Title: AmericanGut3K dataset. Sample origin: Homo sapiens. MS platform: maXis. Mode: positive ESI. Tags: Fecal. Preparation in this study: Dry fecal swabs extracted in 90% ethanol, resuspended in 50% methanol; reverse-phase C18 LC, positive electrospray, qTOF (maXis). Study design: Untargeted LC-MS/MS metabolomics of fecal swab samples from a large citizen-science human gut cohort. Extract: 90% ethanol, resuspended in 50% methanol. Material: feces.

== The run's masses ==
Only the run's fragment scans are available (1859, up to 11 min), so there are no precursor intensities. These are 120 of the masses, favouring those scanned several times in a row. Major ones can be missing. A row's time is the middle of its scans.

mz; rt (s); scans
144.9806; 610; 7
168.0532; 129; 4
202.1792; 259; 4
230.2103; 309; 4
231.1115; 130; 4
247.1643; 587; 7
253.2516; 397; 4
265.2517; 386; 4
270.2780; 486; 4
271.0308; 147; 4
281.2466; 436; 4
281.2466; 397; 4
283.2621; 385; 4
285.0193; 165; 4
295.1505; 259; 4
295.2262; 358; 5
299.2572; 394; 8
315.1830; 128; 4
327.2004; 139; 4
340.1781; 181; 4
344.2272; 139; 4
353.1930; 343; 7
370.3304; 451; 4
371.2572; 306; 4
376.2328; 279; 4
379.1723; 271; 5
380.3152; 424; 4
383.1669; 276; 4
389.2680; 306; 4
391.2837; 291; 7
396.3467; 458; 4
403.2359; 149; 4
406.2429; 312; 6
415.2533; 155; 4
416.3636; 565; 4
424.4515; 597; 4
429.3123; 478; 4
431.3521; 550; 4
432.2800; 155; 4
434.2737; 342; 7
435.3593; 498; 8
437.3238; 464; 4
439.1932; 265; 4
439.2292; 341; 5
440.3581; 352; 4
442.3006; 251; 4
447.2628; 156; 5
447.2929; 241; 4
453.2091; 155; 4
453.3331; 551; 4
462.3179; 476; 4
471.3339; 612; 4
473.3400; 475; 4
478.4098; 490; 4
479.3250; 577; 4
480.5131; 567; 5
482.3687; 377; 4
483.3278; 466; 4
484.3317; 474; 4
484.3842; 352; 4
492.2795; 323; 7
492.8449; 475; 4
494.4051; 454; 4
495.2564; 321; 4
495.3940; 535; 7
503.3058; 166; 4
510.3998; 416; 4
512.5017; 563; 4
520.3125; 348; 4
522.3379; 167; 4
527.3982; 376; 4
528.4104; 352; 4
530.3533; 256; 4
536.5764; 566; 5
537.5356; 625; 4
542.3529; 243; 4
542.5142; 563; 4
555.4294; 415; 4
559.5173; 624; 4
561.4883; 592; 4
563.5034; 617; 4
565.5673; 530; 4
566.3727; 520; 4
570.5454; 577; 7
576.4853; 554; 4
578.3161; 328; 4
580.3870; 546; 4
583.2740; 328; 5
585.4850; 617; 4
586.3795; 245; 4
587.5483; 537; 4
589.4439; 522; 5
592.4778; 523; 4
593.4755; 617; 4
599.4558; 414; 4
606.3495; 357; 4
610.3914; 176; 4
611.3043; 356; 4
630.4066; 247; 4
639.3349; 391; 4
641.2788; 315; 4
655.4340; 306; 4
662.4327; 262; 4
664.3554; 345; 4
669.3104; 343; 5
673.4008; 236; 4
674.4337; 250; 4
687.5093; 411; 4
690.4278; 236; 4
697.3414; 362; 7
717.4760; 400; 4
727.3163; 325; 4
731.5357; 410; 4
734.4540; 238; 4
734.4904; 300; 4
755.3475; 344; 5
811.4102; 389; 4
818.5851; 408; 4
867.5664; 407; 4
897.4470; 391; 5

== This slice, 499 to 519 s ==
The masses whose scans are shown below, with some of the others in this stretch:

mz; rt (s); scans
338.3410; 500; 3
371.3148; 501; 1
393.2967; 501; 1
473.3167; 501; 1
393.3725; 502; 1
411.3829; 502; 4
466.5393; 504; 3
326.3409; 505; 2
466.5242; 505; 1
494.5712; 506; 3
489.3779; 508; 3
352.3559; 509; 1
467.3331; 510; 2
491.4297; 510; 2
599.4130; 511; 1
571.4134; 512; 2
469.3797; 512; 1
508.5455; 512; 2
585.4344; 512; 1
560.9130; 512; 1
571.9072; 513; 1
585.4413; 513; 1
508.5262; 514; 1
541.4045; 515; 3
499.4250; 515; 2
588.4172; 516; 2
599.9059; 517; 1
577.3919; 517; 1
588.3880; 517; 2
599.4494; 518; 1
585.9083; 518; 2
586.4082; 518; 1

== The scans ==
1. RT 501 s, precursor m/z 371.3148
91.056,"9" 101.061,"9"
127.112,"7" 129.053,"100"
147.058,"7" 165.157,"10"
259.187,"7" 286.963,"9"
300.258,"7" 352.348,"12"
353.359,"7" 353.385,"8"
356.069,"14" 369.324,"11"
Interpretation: Tentative composition C22H43O4+.
Assigned peaks:
  259.187 C14H27O4+
  129.053 C6H9O3+
  127.112 C8H15O+

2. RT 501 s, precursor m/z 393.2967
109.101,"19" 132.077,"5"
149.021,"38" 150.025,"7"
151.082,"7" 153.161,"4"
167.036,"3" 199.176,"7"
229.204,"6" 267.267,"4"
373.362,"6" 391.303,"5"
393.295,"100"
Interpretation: Tentative composition C22H42NaO4+. This scan alone may not settle the call.

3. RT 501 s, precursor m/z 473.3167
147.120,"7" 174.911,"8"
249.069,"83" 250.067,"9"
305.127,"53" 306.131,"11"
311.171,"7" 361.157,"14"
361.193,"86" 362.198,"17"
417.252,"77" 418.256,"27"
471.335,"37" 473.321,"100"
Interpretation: Losses from the precursor: C4H8 to 417.252. Candidate ion formulas, none certain: C31H41N2O2+, score 0.18. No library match.

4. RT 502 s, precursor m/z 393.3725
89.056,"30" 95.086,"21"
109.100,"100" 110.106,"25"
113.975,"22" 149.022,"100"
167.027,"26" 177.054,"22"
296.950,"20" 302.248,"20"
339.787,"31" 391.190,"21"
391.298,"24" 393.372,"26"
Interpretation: Tentative composition C26H49O2+.

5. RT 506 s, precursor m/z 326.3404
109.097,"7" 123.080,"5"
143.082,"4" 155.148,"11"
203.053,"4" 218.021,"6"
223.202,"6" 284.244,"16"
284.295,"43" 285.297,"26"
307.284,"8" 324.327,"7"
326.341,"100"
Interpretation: Ion formula C21H44NO+; adduct and structure open. This scan alone may not settle the call.

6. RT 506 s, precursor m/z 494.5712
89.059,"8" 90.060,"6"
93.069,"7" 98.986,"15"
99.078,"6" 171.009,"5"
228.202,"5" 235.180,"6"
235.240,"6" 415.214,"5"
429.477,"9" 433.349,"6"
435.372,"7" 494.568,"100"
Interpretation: Small ions: 93.069 C7H9+, 89.059 C4H9O2+. Commonly read as 89.059 (polyethylene glycol unit), though other structures fit. Formula: undetermined. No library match.

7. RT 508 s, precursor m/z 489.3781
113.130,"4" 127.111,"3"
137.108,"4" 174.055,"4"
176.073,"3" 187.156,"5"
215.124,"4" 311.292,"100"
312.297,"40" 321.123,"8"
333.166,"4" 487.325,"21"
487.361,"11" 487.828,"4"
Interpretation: Tentative composition C27H53O7+.
Assigned peaks:
  311.292 C20H39O2+
Chance of each structure for C27H52O7 [M+H]+:
  CCCCCCCCCCCCCCCCCC(=O)OCCOCCOCCOCC(=O)OC 21%
  CCCCCCCCCCCCCCCCCC(=O)OCCOCCOCCOCCC(=O)O 11%
  something else 68%

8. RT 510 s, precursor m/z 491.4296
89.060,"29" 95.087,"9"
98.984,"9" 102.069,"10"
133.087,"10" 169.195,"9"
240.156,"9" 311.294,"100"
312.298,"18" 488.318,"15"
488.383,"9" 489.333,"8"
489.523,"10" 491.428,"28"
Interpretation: Ion formula C28H59O6+; adduct and structure open. This scan alone may not settle the call. Much of the strong signal is not assigned to this ion.

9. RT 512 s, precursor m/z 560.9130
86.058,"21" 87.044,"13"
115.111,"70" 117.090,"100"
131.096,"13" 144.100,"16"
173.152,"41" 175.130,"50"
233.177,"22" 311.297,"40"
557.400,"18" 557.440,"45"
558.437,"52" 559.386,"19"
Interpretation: Small ions: 87.044 C4H7O2+. Formula: undetermined. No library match.

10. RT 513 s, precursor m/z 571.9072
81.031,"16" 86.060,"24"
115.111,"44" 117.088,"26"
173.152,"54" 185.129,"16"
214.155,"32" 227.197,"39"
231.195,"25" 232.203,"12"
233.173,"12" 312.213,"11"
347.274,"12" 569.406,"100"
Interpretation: Small ions: 115.111 C7H15O+, 86.060 C4H8NO+. Formula: undetermined. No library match.

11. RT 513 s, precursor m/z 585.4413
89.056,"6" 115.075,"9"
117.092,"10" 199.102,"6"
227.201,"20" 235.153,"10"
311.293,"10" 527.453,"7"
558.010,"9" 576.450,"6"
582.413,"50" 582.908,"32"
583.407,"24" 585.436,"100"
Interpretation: Small ions: 115.075 C6H11O2+. Formula: undetermined. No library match.

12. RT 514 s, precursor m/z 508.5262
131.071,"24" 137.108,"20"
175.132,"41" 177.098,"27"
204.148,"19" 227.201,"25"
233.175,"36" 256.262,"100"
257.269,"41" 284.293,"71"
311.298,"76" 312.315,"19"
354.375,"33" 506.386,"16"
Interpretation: Formula: undetermined. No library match.

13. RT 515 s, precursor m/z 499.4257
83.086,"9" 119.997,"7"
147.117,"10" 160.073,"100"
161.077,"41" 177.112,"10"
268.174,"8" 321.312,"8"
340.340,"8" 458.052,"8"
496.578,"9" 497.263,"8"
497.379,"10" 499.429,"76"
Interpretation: Small ions: 83.086 C6H11+. Formula: undetermined. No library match.

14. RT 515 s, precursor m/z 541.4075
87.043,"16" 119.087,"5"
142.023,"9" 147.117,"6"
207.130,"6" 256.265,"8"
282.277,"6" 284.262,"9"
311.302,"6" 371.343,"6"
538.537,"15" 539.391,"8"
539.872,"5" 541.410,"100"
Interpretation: Small ions: 87.043 C4H7O2+. Formula: undetermined. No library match.

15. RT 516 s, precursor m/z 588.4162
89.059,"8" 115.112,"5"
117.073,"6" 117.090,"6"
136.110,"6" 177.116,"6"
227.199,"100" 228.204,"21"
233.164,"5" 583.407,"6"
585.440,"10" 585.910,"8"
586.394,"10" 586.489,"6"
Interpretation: Small ions: 115.112 C7H15O+, 89.059 C4H9O2+. Formula: undetermined. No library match.

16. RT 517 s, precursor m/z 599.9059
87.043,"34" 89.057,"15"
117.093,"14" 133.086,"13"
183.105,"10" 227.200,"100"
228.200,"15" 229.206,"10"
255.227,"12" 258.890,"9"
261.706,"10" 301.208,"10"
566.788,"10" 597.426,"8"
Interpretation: Small ions: 87.043 C4H7O2+. Formula: undetermined. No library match.

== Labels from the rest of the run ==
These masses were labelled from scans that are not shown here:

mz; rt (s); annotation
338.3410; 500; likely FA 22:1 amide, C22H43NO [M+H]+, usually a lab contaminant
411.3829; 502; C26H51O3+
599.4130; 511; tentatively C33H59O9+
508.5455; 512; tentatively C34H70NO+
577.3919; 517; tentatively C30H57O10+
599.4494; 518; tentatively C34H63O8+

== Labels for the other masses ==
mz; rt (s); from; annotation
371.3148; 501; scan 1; tentatively C22H43O4+
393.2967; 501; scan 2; tentatively C22H42NaO4+
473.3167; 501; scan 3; unlabelled
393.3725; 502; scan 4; tentatively C26H49O2+
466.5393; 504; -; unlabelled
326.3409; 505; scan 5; probably C21H44NO+
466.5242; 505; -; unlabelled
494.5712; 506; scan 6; unlabelled
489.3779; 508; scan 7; tentatively C27H53O7+
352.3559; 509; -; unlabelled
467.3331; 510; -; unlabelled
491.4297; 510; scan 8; probably C28H59O6+ (the spectrum may be mixed)
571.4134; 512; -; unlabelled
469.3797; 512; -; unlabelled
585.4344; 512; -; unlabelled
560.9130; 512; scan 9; unlabelled
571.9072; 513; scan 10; unlabelled
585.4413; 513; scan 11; unlabelled
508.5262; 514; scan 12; unlabelled
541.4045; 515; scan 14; unlabelled
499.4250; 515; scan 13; unlabelled
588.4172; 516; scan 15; unlabelled
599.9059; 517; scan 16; unlabelled
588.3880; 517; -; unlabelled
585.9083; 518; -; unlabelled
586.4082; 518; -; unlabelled